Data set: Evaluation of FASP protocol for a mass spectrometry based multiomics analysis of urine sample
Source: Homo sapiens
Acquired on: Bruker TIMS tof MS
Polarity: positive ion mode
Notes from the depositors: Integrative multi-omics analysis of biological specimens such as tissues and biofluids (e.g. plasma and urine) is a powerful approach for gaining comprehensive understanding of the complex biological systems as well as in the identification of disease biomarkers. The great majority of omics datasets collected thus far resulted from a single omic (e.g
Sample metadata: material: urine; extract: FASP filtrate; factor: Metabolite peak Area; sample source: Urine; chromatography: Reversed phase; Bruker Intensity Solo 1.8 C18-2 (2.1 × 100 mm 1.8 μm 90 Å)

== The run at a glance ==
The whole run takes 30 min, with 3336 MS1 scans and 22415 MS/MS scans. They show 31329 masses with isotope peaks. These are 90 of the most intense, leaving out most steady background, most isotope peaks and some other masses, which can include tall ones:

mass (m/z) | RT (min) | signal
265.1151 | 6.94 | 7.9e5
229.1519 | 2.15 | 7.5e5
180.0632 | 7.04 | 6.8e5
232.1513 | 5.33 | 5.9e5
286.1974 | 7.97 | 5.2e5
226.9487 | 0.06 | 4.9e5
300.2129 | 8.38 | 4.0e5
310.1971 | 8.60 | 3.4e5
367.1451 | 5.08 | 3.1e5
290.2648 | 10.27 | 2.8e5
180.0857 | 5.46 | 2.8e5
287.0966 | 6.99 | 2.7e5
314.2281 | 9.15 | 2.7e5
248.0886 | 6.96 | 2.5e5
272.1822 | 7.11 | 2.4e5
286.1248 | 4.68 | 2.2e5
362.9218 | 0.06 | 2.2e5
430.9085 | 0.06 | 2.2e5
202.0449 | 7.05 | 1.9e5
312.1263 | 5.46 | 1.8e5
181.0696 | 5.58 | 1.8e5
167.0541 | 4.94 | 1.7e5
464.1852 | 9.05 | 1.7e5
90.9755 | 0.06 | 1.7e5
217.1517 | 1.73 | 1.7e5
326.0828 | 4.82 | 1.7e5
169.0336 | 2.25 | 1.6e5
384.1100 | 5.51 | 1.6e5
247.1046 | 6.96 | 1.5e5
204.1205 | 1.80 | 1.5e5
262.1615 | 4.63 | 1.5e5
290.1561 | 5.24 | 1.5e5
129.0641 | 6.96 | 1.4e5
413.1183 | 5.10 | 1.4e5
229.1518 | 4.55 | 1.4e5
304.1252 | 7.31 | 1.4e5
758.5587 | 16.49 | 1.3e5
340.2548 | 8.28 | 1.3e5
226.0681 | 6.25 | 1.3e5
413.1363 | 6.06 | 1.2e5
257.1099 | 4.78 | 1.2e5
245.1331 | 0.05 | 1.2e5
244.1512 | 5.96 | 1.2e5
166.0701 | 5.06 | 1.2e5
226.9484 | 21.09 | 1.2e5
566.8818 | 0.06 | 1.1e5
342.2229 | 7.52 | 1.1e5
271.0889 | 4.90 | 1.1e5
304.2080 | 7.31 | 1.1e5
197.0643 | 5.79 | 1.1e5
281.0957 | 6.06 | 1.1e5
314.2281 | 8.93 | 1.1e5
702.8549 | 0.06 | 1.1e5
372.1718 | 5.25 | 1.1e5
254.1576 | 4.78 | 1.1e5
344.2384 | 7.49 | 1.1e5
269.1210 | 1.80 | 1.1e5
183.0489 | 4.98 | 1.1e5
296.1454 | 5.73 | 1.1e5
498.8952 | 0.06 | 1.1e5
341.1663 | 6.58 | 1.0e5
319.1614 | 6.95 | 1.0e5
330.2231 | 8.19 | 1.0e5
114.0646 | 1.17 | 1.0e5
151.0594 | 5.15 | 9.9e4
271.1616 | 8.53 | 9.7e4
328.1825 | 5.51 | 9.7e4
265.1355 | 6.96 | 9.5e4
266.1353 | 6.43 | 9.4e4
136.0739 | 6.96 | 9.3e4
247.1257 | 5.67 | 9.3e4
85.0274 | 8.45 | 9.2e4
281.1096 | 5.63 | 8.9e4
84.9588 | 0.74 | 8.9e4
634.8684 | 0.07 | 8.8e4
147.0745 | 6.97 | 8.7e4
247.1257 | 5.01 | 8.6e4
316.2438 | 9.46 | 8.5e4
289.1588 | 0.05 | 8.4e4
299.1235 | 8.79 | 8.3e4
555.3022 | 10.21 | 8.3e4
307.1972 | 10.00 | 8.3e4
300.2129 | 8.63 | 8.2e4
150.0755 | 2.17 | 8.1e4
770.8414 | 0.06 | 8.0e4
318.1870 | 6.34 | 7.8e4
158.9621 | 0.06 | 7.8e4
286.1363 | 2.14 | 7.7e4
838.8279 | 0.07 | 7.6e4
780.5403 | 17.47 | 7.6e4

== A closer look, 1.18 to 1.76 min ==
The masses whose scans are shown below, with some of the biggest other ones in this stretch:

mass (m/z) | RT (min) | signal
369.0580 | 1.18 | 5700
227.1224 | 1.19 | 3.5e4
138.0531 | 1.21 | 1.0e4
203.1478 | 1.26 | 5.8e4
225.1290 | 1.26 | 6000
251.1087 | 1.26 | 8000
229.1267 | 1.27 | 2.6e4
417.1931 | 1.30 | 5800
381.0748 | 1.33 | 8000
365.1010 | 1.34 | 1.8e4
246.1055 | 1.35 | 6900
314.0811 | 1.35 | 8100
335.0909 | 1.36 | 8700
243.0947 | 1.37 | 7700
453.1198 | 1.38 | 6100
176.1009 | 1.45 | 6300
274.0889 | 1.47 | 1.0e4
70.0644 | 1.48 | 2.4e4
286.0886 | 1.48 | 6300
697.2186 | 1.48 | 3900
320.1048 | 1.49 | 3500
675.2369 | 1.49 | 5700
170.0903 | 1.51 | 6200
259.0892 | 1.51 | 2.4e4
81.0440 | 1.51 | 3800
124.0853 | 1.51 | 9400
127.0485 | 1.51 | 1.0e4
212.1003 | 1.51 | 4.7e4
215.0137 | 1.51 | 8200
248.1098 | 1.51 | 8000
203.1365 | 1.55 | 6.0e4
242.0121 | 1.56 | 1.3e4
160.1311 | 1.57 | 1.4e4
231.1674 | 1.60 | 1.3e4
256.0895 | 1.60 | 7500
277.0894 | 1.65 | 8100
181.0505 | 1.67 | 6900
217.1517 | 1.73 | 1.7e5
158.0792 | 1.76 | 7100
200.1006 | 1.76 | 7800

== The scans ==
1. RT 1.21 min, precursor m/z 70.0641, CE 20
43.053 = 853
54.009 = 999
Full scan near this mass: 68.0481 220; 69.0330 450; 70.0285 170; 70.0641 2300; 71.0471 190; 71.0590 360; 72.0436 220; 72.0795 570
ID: Neutral losses: HCN to 43.053. The ion is C4H8N+. A better scan would help confirm this. Some main peaks are unassigned, so the spectrum may be mixed.

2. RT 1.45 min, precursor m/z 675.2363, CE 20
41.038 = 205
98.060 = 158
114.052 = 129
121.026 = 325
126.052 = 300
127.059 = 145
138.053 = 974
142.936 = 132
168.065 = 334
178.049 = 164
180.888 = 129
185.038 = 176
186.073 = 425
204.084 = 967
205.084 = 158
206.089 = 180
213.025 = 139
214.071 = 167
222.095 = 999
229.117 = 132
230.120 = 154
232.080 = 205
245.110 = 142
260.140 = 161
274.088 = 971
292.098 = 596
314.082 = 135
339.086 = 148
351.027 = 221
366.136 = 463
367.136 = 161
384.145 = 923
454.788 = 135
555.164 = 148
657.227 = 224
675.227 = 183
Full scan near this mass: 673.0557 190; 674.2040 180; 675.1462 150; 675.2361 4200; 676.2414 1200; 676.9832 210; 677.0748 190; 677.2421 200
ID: [M+H]+ of C25H42N2O19: 6'-SLN, CC(=O)NC1C(O)OC(CO)C(OC2OC(COC3(C(=O)O)CC(O)C(NC(C)=O)C(C(O)C(O)CO)O3)C(O)C(O)C2O)C1O, or an isomer much like it. Confidence 0.99.
Ranked candidates for C25H42N2O19 [M+H]+: 10% 6'-SLN, CC(=O)NC1C(O)OC(CO)C(OC2OC(COC3(C(=O)O)CC(O)C(NC(C)=O)C(C(O)C(O)CO)O3)C(O)C(O)C2O)C1O; 7% Adgggg, CC(=O)NC1C(O)CC(OC2C(O)C(CO)OC(OC3C(O)C(CO)OC(O)C3NC(C)=O)C2O)(C(=O)O)OC1C(O)C(O)CO; 6% CC(=O)NC1C(O)OC(COC2OC(COC3(C(=O)O)CC(O)C(NC(C)=O)C(C(O)C(O)CO)O3)C(O)C(O)C2O)C(O)C1O; 5% 3'-SLN, CC(=O)NC1C(O)OC(CO)C(OC2OC(CO)C(O)C(OC3(C(=O)O)CC(O)C(NC(C)=O)C(C(O)C(O)CO)O3)C2O)C1O; 4% CC(=O)NC1C(O)OC(COC2(C(=O)O)CC(O)C(NC(C)=O)C(C(O)C(O)CO)O2)C(OC2OC(CO)C(O)C(O)C2O)C1O; 68% other

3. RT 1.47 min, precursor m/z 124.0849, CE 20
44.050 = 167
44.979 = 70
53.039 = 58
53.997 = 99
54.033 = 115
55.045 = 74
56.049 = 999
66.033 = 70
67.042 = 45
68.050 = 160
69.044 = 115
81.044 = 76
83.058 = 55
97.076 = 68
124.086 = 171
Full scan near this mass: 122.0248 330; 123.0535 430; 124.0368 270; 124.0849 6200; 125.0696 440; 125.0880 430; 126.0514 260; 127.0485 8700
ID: Ion C6H10N3+, likely [M+H]+ of C6H9N3; structure open. Confidence 0.91.

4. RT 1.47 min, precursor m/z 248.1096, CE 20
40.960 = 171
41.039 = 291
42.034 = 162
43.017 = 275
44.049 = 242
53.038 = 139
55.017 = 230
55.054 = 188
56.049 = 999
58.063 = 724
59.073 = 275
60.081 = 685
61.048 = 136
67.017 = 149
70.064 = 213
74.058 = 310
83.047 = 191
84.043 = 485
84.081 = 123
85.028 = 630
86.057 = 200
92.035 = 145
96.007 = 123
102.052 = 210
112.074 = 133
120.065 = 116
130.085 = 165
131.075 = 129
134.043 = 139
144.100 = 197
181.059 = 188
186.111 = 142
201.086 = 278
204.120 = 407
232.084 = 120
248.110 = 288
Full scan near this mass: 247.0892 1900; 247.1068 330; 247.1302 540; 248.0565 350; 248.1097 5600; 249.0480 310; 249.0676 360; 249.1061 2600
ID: Neutral losses: CO2 to 204.120, C6H10O4 to 102.052, C6H10O5 to 86.057. Tentatively Malonylcarnitine, C[N+](C)(C)CC(CC(=O)[O-])OC(=O)CC(=O)O or a related isomer (C10H17NO6, [M+H]+). A better scan would help confirm this. Confidence 0.62.
Ranked candidates for C10H17NO6 [M+H]+: 31% Malonylcarnitine, C[N+](C)(C)CC(CC(=O)[O-])OC(=O)CC(=O)O; 69% other

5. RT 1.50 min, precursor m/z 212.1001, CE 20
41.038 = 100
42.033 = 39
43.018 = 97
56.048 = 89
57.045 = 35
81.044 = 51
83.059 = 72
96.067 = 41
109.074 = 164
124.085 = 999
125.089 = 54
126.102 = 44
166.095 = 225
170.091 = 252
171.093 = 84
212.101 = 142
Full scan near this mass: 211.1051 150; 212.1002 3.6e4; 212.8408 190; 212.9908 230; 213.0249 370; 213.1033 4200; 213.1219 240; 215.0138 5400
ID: Neutral losses: C2H2O to 170.091, CH2O2 to 166.095. [M+H]+ of C9H13N3O3; best candidate, uncertain: N-Acetyl-1-methyl-histidine, CC(=O)NC(Cc1cn(C)cn1)C(=O)O. Confidence 0.51. Class: Carboxylic acids and derivatives.
Ranked candidates for C9H13N3O3 [M+H]+: 51% N-Acetyl-1-methyl-histidine, CC(=O)NC(Cc1cn(C)cn1)C(=O)O; 5% N-Acetyl-3-methylhistidine, CC(=O)NC(Cc1cncn1C)C(=O)O; 44% other

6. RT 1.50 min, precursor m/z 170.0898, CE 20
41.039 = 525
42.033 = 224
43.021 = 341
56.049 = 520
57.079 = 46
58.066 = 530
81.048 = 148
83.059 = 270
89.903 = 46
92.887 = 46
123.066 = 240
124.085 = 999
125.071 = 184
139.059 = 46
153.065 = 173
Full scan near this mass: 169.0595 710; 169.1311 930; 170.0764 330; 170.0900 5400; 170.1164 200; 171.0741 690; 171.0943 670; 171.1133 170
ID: Elutes with scan 5, which has this ion among its fragments, so it may be a piece broken off in the ion source. Going by this scan only: Neutral losses: CH2O2 to 124.085. The ion is C7H12N3O2+. A better scan would help confirm this. Confidence 0.98.

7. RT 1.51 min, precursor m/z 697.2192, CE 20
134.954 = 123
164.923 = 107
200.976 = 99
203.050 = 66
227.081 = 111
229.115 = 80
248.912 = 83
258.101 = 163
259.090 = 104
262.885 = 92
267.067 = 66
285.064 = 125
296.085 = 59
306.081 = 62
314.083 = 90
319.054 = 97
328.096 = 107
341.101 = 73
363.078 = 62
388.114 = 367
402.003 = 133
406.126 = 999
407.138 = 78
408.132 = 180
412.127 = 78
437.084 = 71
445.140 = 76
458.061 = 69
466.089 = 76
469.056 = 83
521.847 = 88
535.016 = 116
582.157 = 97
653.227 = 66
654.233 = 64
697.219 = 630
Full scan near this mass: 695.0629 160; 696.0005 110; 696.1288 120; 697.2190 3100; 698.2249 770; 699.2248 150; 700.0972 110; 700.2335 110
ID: Appears at about the same time as scan 2, and together they fit one molecule, C25H42N2O19, as [M+H]+ there and [M+Na]+ here. That would make the ion C25H42N2NaO19+.
Ranked candidates for C25H42N2O19 [M+Na]+: 5% CC(=O)NC1C(O)OC(CO)C(OC2OC(CO)C(OC3(C(=O)O)CC(O)C(NC(C)=O)C(C(O)C(O)CO)O3)C(O)C2O)C1O; 4% CC(=O)NC(C=O)C(O)C(OC1OC(COC2(C(=O)O)CC(O)C(NC(C)=O)C(C(O)C(O)CO)O2)C(O)C(O)C1O)C(O)CO; 4% 6'-SLN, CC(=O)NC1C(O)OC(CO)C(OC2OC(COC3(C(=O)O)CC(O)C(NC(C)=O)C(C(O)C(O)CO)O3)C(O)C(O)C2O)C1O; 4% 3'-SLN, CC(=O)NC1C(O)OC(CO)C(OC2OC(CO)C(O)C(OC3(C(=O)O)CC(O)C(NC(C)=O)C(C(O)C(O)CO)O3)C2O)C1O; 4% CC(=O)NC1C(O)OC(COC2(C(=O)O)CC(O)C(NC(C)=O)C(C(O)C(O)CO)O2)C(OC2OC(CO)C(O)C(O)C2O)C1O; 79% other

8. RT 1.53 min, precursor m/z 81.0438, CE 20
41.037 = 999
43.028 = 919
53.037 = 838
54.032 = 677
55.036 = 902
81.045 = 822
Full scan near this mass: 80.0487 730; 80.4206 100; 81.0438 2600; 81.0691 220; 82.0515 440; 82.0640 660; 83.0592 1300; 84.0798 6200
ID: Ion formula probably C4H5N2+. Confidence 0.60.
Ranked candidates for C4H4N2 [M+H]+: 22% Pyrimidine, c1cncnc1; 5% Pyrazine, c1cnccn1; 73% other

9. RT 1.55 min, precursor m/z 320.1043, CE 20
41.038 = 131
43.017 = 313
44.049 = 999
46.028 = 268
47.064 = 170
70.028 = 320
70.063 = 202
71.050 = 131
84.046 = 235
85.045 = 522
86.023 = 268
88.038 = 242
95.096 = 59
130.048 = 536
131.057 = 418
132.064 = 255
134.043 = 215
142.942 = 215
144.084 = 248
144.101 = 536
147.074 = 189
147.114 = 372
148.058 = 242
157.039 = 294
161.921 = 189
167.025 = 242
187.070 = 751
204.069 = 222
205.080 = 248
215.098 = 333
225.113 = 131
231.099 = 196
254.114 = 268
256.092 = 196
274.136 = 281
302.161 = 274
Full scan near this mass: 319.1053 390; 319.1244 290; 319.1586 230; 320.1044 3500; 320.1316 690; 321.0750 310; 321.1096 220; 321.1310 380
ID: Fragments with one fitting formula: 132.064 C5H10NO3+, 86.023 C3H4NO2+, 70.028 C3H4NO+, 44.049 C2H6N+, 43.017 C2H3O+.

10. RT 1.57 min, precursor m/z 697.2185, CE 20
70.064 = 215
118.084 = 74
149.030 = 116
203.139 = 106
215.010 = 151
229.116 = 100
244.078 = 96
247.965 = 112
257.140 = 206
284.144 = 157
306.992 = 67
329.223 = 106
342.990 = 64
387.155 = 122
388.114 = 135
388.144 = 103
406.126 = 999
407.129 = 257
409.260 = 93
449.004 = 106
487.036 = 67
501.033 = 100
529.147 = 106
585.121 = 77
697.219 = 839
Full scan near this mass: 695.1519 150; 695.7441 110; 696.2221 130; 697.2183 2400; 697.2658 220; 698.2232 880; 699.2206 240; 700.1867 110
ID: Elutes with scan 2, and the two masses fit one molecule, C25H42N2O19, as [M+H]+ there and [M+Na]+ here. So this ion is probably C25H42N2NaO19+.
Ranked candidates for C25H42N2O19 [M+Na]+: 6% CC(=O)NC(C=O)C(O)C(OC1OC(COC2(C(=O)O)CC(O)C(NC(C)=O)C(C(O)C(O)CO)O2)C(O)C(O)C1O)C(O)CO; 4% 3'-SLN, CC(=O)NC1C(O)OC(CO)C(OC2OC(CO)C(O)C(OC3(C(=O)O)CC(O)C(NC(C)=O)C(C(O)C(O)CO)O3)C2O)C1O; 4% Adgggg, CC(=O)NC1C(O)CC(OC2C(O)C(CO)OC(OC3C(O)C(CO)OC(O)C3NC(C)=O)C2O)(C(=O)O)OC1C(O)C(O)CO; 3% 6'-SLN, CC(=O)NC1C(O)OC(CO)C(OC2OC(COC3(C(=O)O)CC(O)C(NC(C)=O)C(C(O)C(O)CO)O3)C(O)C(O)C2O)C1O; 3% 3-Sialyl-N-acetyllactosamine, CC(=O)NC1OC(CO)C(OC2OC(CO)C(O)C(OC3(C(=O)O)CC(O)C(NC(C)=O)C(C(O)C(O)CO)O3)C2O)C(O)C1O; 80% other

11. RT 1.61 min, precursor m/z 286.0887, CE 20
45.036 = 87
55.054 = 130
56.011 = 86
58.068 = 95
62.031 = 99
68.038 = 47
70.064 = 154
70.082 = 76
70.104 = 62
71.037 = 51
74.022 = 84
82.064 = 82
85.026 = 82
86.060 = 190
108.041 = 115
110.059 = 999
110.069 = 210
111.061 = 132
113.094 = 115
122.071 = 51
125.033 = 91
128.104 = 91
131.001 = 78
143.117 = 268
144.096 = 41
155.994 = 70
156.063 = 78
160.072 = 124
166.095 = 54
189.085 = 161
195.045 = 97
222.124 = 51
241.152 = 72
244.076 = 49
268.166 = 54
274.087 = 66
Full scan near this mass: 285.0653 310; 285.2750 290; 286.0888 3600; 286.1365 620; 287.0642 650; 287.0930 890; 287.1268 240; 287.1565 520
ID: Neutral losses: C6H8O6 to 110.059. Ion formula probably C12H16NO7+. A better scan would help confirm this. Confidence 0.84.
Ranked candidates for C12H15NO7 [M+H]+: 15% Nc1ccc(OC2OC(C(=O)O)C(O)C(O)C2O)cc1; 7% Nc1ccccc1OC1OC(C(=O)O)C(O)C(O)C1O; 78% other

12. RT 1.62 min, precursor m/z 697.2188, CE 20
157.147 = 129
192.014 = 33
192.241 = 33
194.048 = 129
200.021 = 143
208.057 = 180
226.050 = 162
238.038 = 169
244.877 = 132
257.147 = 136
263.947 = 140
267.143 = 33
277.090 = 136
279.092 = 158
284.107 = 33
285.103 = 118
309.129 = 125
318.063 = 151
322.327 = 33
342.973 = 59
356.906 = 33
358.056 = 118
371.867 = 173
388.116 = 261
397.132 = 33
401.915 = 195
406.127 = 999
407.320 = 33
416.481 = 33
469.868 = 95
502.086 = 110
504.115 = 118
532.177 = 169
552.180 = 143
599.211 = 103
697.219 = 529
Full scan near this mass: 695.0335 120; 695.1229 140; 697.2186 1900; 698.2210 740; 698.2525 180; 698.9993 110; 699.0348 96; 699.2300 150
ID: Appears at about the same time as scan 2, and the two masses fit one molecule, C25H42N2O19, as [M+H]+ there and [M+Na]+ here. Tentatively 6'-SLN, CC(=O)NC1C(O)OC(CO)C(OC2OC(COC3(C(=O)O)CC(O)C(NC(C)=O)C(C(O)C(O)CO)O3)C(O)C(O)C2O)C1O or a related isomer (C25H42N2O19, [M+Na]+). Confidence 0.55.

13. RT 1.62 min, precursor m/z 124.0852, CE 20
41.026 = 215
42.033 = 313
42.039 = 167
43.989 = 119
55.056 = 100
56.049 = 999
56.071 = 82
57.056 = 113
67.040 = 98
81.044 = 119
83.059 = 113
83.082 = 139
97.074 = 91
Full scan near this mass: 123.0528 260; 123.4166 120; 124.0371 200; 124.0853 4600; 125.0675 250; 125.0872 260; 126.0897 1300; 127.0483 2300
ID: Elutes with scan 5, which has this ion among its fragments, so it may be a piece broken off in the ion source. Going by this scan only: Ion C6H10N3+, likely [M+H]+ of C6H9N3; structure open. A better scan would help confirm this. Confidence 0.92.

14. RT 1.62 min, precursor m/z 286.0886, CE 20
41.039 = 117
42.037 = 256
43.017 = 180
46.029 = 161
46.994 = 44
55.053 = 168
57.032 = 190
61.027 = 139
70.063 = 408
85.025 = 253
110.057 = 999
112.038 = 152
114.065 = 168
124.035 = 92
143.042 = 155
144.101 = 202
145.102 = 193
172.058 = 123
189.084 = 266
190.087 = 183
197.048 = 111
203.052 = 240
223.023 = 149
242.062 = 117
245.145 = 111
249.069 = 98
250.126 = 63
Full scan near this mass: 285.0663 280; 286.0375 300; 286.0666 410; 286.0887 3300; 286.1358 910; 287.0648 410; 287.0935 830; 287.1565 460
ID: Neutral losses: C6H8O6 to 110.057. Ion formula probably C12H16NO7+. A better scan would help confirm this.

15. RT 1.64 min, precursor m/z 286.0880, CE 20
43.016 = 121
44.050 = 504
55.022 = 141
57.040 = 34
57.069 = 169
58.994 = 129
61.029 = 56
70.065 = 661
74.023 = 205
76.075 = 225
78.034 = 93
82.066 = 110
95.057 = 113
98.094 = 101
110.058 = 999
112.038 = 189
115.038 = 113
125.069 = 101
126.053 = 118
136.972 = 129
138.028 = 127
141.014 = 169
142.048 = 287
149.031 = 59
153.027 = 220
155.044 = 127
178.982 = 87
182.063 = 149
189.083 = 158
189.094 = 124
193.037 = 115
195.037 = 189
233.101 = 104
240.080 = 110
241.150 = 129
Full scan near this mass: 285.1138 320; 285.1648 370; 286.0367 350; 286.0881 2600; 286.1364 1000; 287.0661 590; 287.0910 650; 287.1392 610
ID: Neutral losses: C6H8O6 to 110.058. Ion formula probably C12H16NO7+. A better scan would help confirm this. Confidence 0.79.
Ranked candidates for C12H15NO7 [M+H]+: 15% Nc1ccc(OC2OC(C(=O)O)C(O)C(O)C2O)cc1; 7% Nc1ccccc1OC1OC(C(=O)O)C(O)C(O)C1O; 3% 6-(3-aminophenoxy)-3,4,5-trihydroxyoxane-2-carboxylic acid, Nc1cccc(OC2OC(C(=O)O)C(O)C(O)C2O)c1; 75% other

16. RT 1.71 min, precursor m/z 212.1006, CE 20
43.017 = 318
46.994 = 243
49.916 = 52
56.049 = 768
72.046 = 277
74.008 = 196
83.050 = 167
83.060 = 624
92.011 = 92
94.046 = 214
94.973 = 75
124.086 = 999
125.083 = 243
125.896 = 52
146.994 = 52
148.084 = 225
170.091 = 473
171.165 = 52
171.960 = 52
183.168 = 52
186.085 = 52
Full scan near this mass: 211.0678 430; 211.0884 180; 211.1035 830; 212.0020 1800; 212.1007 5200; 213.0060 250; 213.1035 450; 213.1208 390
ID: Neutral losses: C2H2O to 170.091, CH2O2 + H2O to 148.084, C5H7NO3 to 83.060. Ion C9H14N3O3+, likely [M+H]+ of C9H13N3O3; structure open. A better scan would help confirm this. Confidence 0.93.
Ranked candidates for C9H13N3O3 [M+H]+: 30% N-Acetyl-1-methyl-histidine, CC(=O)NC(Cc1cn(C)cn1)C(=O)O; 4% N-Acetyl-3-methylhistidine, CC(=O)NC(Cc1cncn1C)C(=O)O; 66% other

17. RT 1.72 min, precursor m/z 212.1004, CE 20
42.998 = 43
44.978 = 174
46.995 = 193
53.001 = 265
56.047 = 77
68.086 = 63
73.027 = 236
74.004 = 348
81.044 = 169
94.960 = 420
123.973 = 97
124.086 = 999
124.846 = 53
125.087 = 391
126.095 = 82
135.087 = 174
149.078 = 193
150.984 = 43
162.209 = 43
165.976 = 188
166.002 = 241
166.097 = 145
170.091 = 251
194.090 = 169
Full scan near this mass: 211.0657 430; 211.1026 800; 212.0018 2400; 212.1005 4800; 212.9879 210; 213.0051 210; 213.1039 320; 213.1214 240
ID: Neutral losses: H2O to 194.090, C2H2O to 170.091, CH2O2 to 166.097. Ion C9H14N3O3+, likely [M+H]+ of C9H13N3O3; structure open. A better scan would help confirm this. Confidence 0.75.
Ranked candidates for C9H13N3O3 [M+H]+: 26% N-Acetyl-1-methyl-histidine, CC(=O)NC(Cc1cn(C)cn1)C(=O)O; 7% 2-acetamido-4-(1H-imidazol-5-yl)butanoic acid, CC(=O)NC(CCc1cnc[nH]1)C(=O)O; 67% other

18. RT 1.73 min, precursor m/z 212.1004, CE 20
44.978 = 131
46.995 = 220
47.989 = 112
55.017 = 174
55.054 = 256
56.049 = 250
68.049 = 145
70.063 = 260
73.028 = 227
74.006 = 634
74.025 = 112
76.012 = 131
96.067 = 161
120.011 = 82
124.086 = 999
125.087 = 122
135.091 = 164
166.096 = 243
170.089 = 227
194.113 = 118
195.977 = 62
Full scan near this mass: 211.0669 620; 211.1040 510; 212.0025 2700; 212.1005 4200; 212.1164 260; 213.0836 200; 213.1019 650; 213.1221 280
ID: Neutral losses: C2H2O to 170.089, CH2O2 to 166.096. Ion C9H14N3O3+, likely [M+H]+ of C9H13N3O3; structure open. A better scan would help confirm this. Confidence 0.74.
Ranked candidates for C9H13N3O3 [M+H]+: 26% N-Acetyl-1-methyl-histidine, CC(=O)NC(Cc1cn(C)cn1)C(=O)O; 7% 2-acetamido-4-(1H-imidazol-5-yl)butanoic acid, CC(=O)NC(CCc1cnc[nH]1)C(=O)O; 67% other

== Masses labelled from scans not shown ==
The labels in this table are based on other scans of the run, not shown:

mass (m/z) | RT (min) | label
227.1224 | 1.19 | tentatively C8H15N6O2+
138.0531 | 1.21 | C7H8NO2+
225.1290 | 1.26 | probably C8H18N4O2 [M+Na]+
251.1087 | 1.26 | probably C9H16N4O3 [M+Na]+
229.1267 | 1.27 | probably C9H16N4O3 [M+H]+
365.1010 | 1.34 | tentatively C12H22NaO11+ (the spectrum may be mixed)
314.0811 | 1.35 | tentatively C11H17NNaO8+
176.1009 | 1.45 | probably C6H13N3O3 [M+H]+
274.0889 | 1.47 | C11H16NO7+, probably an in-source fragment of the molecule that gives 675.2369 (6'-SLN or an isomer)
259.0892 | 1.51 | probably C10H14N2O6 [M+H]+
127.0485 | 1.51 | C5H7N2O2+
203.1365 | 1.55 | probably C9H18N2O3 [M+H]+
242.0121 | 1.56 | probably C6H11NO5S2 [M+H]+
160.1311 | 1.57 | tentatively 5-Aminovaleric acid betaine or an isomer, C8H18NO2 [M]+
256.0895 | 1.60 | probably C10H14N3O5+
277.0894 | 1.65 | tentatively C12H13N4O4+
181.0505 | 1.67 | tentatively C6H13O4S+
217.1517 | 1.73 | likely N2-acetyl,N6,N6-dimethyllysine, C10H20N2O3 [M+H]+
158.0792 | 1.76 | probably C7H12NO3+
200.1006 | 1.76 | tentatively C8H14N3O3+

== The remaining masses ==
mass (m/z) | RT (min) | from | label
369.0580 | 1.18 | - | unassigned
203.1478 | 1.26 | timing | probably [M+H]+ of the molecule that gives 225.1290 (C8H18N4O2)
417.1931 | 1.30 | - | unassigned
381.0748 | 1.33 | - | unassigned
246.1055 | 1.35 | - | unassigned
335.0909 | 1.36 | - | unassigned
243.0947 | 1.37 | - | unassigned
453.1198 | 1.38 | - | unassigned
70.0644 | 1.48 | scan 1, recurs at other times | probably C4H8N+ (the spectrum may be mixed) (perhaps background, or a peak's tail)
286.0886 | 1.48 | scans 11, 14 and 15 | tentatively C12H16NO7+
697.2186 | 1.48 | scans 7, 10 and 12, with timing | probably [M+Na]+ of the molecule that gives 675.2369 (6'-SLN or an isomer)
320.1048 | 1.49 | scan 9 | unassigned
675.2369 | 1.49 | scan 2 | 6'-SLN or an isomer, C25H42N2O19 [M+H]+
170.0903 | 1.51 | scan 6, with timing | C7H12N3O2+, probably an in-source fragment of the molecule that gives 212.1003 (tentatively N-Acetyl-1-methyl-histidine)
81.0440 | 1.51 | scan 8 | tentatively C4H5N2+
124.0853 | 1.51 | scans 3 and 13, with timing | C6H10N3+, probably an in-source fragment of the molecule that gives 212.1003 (tentatively N-Acetyl-1-methyl-histidine)
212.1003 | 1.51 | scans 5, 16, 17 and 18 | tentatively N-Acetyl-1-methyl-histidine, C9H13N3O3 [M+H]+
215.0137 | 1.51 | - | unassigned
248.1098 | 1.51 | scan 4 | tentatively Malonylcarnitine or an isomer, C10H17NO6 [M+H]+
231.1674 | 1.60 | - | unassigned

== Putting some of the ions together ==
- At 1.26 min, 2 masses probably come from one molecule, C8H18N4O2: 225.1290 [M+Na]+ and 203.1478 [M+H]+.
- At 1.49 min, 3 masses probably come from one molecule, 6'-SLN or an isomer (C25H42N2O19): 675.2369 [M+H]+, 697.2186 [M+Na]+ and 274.0889 fragment.
- At 1.51 min, 3 masses probably come from one molecule, tentatively N-Acetyl-1-methyl-histidine (C9H13N3O3): 212.1003 [M+H]+, 124.0853 fragment and 170.0903 fragment.